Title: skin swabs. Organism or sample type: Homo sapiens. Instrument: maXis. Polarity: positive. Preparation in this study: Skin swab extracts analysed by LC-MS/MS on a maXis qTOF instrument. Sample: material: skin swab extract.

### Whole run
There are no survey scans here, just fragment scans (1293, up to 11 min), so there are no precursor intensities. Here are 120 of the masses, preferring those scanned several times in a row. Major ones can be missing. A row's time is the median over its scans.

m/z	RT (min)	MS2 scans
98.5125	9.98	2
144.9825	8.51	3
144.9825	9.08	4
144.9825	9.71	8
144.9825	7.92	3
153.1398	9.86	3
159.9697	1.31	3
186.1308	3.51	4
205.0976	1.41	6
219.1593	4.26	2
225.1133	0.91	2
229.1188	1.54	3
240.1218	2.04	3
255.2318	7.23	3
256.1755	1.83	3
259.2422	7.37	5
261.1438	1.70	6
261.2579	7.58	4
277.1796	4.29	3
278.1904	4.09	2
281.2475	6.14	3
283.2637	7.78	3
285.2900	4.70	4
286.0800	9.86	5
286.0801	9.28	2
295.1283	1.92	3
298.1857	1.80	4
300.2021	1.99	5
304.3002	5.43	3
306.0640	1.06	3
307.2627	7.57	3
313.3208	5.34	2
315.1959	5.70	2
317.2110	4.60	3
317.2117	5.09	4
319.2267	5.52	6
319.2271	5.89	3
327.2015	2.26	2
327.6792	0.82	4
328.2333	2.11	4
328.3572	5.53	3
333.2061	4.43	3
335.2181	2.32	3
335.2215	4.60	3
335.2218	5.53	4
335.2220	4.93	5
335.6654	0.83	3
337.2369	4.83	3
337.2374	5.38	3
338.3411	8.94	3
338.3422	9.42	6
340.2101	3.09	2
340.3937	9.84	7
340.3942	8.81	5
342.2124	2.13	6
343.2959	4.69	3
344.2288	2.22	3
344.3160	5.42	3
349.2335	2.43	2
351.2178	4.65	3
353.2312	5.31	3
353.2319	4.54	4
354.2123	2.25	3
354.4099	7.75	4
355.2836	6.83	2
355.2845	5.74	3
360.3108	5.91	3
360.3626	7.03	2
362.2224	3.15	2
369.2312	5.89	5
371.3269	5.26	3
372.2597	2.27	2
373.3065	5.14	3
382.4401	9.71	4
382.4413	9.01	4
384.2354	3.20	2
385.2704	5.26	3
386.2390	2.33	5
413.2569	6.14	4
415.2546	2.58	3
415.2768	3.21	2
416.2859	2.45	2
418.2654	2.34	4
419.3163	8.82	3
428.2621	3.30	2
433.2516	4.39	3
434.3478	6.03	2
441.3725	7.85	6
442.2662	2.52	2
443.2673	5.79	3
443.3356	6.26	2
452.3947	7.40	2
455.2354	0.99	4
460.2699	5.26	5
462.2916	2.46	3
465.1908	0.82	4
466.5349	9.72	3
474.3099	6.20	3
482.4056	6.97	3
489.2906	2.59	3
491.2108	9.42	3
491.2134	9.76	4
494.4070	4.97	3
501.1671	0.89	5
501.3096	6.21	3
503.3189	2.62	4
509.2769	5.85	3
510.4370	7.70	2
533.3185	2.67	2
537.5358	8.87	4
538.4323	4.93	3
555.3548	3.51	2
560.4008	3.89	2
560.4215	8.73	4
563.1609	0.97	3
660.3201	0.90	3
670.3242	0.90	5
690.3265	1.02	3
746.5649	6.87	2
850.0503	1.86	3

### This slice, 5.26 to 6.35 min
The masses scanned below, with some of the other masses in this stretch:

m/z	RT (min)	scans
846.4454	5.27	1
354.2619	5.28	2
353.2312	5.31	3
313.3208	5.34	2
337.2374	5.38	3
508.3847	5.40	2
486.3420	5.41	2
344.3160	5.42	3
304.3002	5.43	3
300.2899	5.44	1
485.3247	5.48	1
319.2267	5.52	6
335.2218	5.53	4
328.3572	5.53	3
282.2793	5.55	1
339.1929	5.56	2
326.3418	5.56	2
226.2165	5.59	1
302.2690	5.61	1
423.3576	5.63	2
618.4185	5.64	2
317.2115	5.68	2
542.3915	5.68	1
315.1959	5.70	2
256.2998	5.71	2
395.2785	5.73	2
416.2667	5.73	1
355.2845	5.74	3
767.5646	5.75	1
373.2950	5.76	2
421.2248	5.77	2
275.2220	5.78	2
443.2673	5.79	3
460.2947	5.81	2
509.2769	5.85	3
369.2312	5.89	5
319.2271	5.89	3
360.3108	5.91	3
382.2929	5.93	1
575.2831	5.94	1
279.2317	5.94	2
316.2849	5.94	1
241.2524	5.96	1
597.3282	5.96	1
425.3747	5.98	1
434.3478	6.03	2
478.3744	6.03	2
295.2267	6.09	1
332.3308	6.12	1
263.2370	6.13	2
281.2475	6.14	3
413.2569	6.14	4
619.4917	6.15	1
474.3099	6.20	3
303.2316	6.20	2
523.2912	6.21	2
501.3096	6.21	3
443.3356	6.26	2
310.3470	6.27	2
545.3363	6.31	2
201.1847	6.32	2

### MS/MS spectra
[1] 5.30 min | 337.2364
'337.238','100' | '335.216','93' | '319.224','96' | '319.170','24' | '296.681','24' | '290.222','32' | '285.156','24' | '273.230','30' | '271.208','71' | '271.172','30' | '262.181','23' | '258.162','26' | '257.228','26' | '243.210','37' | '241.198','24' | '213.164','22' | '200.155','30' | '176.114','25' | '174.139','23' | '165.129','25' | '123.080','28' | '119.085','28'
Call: Composition C20H33O4+; not identified further. Estimated probability 0.97.

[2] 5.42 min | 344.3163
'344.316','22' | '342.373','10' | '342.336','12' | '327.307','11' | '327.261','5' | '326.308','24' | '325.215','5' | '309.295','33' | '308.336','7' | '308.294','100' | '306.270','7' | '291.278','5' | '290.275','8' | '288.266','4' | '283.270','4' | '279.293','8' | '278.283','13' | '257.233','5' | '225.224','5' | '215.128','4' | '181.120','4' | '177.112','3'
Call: Losses from the precursor: H2O to 326.308, 2 H2O to 308.294. Peaks explained: 326.308 C20H40NO2+, 308.294 C20H38NO+, 278.283 C19H36N+. C20H42NO3+; most likely C20H41NO3 as [M+H]+. No structure assigned. Estimated probability 0.83.

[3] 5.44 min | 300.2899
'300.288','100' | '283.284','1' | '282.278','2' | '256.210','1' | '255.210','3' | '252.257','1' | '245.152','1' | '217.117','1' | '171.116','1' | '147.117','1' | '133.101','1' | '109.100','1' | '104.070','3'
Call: Composition C18H38NO2+; not identified further. Estimated probability 0.90.
Ranked candidates for C18H37NO2 [M+H]+:
13% 3-dehydro-sphinganine, CCCCCCCCCCCCCCCC(=O)C(N)CO
87% something else

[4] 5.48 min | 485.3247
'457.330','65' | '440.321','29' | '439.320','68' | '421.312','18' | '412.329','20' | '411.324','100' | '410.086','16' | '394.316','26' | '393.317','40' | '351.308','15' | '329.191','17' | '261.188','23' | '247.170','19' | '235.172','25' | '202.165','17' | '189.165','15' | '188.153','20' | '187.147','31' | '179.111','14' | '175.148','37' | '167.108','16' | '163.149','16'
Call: Composition C30H45O5+; not identified further. Estimated probability 0.97.

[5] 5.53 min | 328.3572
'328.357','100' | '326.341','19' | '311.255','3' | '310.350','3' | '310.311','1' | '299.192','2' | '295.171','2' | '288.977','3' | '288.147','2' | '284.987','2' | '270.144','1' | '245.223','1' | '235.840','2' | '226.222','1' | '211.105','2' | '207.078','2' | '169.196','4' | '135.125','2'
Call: Fragments with one fitting formula: 169.196 C12H25+. Tentative formulas, best first: C21H46NO+ 0.49.

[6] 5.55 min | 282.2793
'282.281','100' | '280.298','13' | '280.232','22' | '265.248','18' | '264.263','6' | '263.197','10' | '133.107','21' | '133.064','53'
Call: Ion formula probably C18H36NO+.

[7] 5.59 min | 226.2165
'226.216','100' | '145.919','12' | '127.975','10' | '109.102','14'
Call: Ion formula probably C14H28NO+. Possibly formed in the source.

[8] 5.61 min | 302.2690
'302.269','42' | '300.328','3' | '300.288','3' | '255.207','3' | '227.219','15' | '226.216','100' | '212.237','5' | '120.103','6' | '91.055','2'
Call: C17H36NO3+; most likely C17H35NO3 as [M+H]+. No structure assigned. Estimated probability 0.98. Likely class: Fatty Acyls.

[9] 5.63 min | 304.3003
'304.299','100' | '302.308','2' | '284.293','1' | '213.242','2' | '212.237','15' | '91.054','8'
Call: [M]+ of C21H38N: Benzododecinium, CCCCCCCCCCCC[N+](C)(C)Cc1ccccc1, or an isomer much like it. Estimated probability 0.96. Likely class: Benzene and substituted derivatives.

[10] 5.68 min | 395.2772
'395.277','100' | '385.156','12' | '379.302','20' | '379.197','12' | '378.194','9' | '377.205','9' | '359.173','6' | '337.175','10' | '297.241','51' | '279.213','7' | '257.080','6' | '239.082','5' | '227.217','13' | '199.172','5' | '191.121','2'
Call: Ion formula probably C21H40NaO5+. Another ion of the same compound would help confirm this.

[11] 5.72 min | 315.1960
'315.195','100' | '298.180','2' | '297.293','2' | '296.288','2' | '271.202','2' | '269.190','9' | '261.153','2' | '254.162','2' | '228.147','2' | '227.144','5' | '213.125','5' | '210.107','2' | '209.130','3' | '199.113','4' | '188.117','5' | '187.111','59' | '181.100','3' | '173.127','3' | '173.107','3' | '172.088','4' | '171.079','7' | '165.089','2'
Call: Neutral losses: CH2O2 (formic acid (or H2O + CO)) to 269.190. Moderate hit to 1,4a-dimethyl-9-oxo-7-propan-2-yl-3,4,10,10a-tetrahydro-2H-phenanthrene-1-carboxylic acid, CC(C)c1ccc2c(c1)C(=O)CC1C(C)(C(=O)O)CCCC21C; C20H26O3 as [M+H]+. The formula is firmer than the structure. (Lipids and lipid-like molecules > Prenol lipids)

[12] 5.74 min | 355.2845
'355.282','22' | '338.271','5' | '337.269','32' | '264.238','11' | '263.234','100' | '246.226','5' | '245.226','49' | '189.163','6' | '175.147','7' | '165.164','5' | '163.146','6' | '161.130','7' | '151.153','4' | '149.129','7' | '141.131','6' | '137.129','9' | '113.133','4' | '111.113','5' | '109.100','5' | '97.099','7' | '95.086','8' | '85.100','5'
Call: Fragments: 263.234 C18H31O+, 245.226 C18H29+. Composition C21H39O4+; not identified further. Estimated probability 1.00. Likely class: Fatty Acyls.

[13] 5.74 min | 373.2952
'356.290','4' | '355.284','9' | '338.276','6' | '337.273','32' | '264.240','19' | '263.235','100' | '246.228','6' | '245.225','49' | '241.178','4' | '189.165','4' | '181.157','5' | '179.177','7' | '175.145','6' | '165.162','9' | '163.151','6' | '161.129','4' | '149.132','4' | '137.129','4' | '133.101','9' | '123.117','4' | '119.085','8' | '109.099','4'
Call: Losses from the precursor: 2 H2O to 337.273. C21H41O5+; most likely C21H40O5 as [M+H]+. No structure assigned. Estimated probability 0.93.

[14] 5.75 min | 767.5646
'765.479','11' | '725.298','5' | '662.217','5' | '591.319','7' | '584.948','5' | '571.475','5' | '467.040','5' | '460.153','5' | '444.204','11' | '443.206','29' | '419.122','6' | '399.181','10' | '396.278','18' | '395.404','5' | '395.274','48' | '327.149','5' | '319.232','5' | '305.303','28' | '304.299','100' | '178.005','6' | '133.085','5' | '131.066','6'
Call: Elutes with scan 13, and the two masses fit one molecule, C21H40O5, as [M+H]+ there and [2M+Na]+ here. That would make the ion C42H80NaO10+.

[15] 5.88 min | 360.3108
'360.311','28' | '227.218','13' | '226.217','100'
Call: Ion formula probably C20H42NO4+. Estimated probability 0.81.

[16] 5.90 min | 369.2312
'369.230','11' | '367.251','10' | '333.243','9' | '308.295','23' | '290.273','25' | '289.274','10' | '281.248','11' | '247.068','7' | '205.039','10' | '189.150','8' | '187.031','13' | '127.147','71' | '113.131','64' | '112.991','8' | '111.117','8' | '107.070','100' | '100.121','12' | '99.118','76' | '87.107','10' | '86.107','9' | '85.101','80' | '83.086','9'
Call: Assigned ions: 289.274 C17H37O3+, 127.147 C9H19+, 113.131 C8H17+, 107.070 C4H11O3+, 99.118 C7H15+, 85.101 C6H13+. C17H37O6S+; most likely C17H36O6S as [M+H]+. No structure assigned. Estimated probability 0.92. Likely class: Organic sulfuric acids and derivatives.
Ranked candidates for C17H36O6S [M+H]+:
27% 2-(2-tridecoxyethoxy)ethyl hydrogen sulfate, CCCCCCCCCCCCCOCCOCCOS(=O)(=O)O
7% 2-(2-tridecan-2-yloxyethoxy)ethyl hydrogen sulfate, CCCCCCCCCCCC(C)OCCOCCOS(=O)(=O)O
66% something else

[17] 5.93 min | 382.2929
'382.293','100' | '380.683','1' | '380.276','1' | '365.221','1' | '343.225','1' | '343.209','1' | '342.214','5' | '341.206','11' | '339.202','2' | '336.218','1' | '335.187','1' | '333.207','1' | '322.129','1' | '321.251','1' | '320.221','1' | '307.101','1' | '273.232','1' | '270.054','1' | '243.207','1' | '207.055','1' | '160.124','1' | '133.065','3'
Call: Ion formula probably C20H41NNaO4+. Another ion of the same compound would help confirm this.

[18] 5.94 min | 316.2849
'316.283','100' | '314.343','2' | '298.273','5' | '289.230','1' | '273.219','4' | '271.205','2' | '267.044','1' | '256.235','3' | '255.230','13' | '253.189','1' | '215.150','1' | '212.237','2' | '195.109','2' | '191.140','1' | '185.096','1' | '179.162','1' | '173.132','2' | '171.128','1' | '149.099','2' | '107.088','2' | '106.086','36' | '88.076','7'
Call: Assigned ions: 255.230 C16H31O2+, 106.086 C4H12NO2+. C18H38NO3+; most likely C18H37NO3 as [M+H]+. No structure assigned. Estimated probability 0.98. Likely class: Fatty Acyls.
Ranked candidates for C18H37NO3 [M+H]+:
43% N,N-bis(2-hydroxyethyl)tetradecanamide, CCCCCCCCCCCCCC(=O)N(CCO)CCO
57% something else

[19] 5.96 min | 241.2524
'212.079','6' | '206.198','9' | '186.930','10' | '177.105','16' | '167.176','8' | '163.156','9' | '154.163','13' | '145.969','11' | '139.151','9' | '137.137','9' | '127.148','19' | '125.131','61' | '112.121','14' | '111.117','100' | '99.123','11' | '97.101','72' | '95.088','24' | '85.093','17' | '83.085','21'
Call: C16H33O+; most likely C16H32O as [M+H]+. No structure assigned. Estimated probability 0.87.

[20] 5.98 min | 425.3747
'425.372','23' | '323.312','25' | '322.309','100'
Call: [M+H]+ of C25H48N2O3; a weak lead is CCCCCCCCC=CCCCCCCCC(=O)NCCC[N+](C)(C)CC(=O)[O-] or something close to it. Estimated probability 0.69.

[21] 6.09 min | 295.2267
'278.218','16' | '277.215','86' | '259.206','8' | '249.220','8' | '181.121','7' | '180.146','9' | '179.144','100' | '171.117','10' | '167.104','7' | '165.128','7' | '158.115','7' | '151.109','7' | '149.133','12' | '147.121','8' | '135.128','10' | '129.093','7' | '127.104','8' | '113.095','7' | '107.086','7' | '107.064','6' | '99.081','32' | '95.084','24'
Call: C18H31O3+; most likely C18H30O3 as [M+H]+. No structure assigned. Estimated probability 0.88.

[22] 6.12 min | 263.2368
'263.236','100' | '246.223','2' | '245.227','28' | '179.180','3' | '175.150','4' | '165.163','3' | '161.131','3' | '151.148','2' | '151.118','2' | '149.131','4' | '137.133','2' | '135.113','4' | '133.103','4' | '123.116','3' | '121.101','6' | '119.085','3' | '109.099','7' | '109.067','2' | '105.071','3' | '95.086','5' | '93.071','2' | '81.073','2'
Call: Composition C18H31O+; not identified further. Estimated probability 1.00. Likely class: Fatty Acyls.

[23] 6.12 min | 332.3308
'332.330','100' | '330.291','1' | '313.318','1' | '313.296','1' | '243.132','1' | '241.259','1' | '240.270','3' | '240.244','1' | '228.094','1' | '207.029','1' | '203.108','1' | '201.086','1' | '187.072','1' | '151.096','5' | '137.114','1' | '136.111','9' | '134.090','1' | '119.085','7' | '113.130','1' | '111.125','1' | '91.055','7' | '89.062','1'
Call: Composition C23H42N+; not identified further. Estimated probability 0.97. Likely class: Benzene and substituted derivatives.

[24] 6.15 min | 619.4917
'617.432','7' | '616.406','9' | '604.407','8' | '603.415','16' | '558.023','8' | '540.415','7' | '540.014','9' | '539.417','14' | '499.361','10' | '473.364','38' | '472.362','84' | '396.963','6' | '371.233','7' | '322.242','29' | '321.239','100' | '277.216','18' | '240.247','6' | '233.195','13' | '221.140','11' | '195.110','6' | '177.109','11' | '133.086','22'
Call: Ion formula probably C36H68NaO6+. This scan alone may not settle the call. Estimated probability 0.79.

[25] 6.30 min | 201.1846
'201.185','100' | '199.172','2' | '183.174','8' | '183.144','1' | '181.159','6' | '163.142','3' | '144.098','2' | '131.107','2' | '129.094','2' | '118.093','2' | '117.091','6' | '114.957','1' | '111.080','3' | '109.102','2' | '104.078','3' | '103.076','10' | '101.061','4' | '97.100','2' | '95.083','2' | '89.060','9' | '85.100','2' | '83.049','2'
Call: C12H25O2+; most likely C12H24O2 as [M+H]+. No structure assigned. Estimated probability 0.80.

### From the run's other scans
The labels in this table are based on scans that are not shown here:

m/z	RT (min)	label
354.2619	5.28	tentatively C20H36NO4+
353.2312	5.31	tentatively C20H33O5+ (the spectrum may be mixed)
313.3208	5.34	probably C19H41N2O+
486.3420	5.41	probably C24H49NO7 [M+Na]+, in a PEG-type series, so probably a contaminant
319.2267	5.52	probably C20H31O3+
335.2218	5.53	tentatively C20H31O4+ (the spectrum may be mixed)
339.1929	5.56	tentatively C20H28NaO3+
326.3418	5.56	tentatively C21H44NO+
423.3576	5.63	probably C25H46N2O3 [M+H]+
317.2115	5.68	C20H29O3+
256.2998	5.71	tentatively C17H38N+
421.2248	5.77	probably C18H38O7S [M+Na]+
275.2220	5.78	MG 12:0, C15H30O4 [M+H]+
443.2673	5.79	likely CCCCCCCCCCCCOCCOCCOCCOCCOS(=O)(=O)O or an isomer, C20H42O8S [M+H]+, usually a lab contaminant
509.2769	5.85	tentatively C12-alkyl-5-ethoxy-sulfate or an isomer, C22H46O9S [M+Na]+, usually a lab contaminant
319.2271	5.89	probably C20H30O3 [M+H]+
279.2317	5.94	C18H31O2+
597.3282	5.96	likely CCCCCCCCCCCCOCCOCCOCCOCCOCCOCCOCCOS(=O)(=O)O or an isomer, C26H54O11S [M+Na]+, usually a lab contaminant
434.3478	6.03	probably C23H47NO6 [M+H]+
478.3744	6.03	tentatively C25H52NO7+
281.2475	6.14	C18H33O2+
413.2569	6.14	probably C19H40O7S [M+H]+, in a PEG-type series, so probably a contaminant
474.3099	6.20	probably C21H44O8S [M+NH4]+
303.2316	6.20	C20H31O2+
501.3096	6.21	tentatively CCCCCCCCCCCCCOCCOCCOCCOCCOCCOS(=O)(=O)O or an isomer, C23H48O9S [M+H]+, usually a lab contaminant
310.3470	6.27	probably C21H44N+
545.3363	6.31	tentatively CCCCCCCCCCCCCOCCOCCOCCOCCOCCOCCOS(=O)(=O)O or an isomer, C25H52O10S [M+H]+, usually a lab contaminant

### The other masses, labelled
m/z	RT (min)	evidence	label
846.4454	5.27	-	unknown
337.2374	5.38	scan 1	C20H33O4+
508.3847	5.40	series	probably a PEG-type polymer or detergent, one of a series with steps of C2H4O
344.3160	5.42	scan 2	probably C20H41NO3 [M+H]+
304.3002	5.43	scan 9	Benzododecinium or an isomer, C21H38N [M]+, usually a lab contaminant
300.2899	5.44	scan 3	C18H38NO2+
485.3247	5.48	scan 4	C30H45O5+
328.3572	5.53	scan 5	unknown
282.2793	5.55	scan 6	tentatively C18H36NO+
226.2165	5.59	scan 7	tentatively C14H28NO+
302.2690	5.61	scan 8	probably C17H35NO3 [M+H]+
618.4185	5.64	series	probably a PEG-type polymer or detergent, one of a series with steps of C2H4O
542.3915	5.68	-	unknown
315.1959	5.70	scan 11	tentatively 1,4a-dimethyl-9-oxo-7-propan-2-yl-3,4,10,10a-tetrahydro-2H-phenanthrene-1-carboxylic acid or an isomer, C20H26O3 [M+H]+
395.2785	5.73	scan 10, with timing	probably [M+Na]+ of the molecule that gives 373.2950 (C21H40O5)
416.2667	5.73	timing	probably [M+NH4]+ of the molecule that gives 421.2248 (C18H38O7S)
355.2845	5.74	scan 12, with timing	probably [M+H-H2O]+ of the molecule that gives 373.2950 (C21H40O5)
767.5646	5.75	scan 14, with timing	probably [2M+Na]+ of the molecule that gives 373.2950 (C21H40O5)
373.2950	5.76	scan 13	probably C21H40O5 [M+H]+
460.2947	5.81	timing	probably [M+NH4]+ of the molecule that gives 443.2673 (likely CCCCCCCCCCCCOCCOCCOCCOCCOS(=O)(=O)O or an isomer), usually a lab contaminant
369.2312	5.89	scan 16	probably C17H36O6S [M+H]+, in a PEG-type series, so probably a contaminant
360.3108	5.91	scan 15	tentatively C20H42NO4+
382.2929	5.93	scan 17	tentatively C20H41NNaO4+
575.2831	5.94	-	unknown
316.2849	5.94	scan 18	probably C18H37NO3 [M+H]+
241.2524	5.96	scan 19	probably C16H32O [M+H]+
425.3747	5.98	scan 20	tentatively CCCCCCCCC=CCCCCCCCC(=O)NCCC[N+](C)(C)CC(=O)[O-] or an isomer, C25H48N2O3 [M+H]+, usually a lab contaminant
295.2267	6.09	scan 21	probably C18H30O3 [M+H]+
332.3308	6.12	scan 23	C23H42N+
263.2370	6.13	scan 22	C18H31O+
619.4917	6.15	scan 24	tentatively C36H68NaO6+
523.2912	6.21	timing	probably [M+Na]+ of the molecule that gives 501.3096 (tentatively CCCCCCCCCCCCCOCCOCCOCCOCCOCCOS(=O)(=O)O or an isomer), usually a lab contaminant
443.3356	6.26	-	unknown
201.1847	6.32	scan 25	probably C12H24O2 [M+H]+

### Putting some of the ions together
- At 5.76 min, 4 masses probably come from one molecule, C21H40O5: 373.2950 [M+H]+, 395.2785 [M+Na]+, 355.2845 [M+H-H2O]+ and 767.5646 [2M+Na]+.
- At 5.77 min, 2 masses probably come from one molecule, C18H38O7S: 421.2248 [M+Na]+ and 416.2667 [M+NH4]+.
- At 5.79 min, 2 masses probably come from one molecule, likely CCCCCCCCCCCCOCCOCCOCCOCCOS(=O)(=O)O or an isomer (C20H42O8S), usually a lab contaminant: 443.2673 [M+H]+ and 460.2947 [M+NH4]+.
- At 6.21 min, 2 masses probably come from one molecule, tentatively CCCCCCCCCCCCCOCCOCCOCCOCCOCCOS(=O)(=O)O or an isomer (C23H48O9S), usually a lab contaminant: 501.3096 [M+H]+ and 523.2912 [M+Na]+.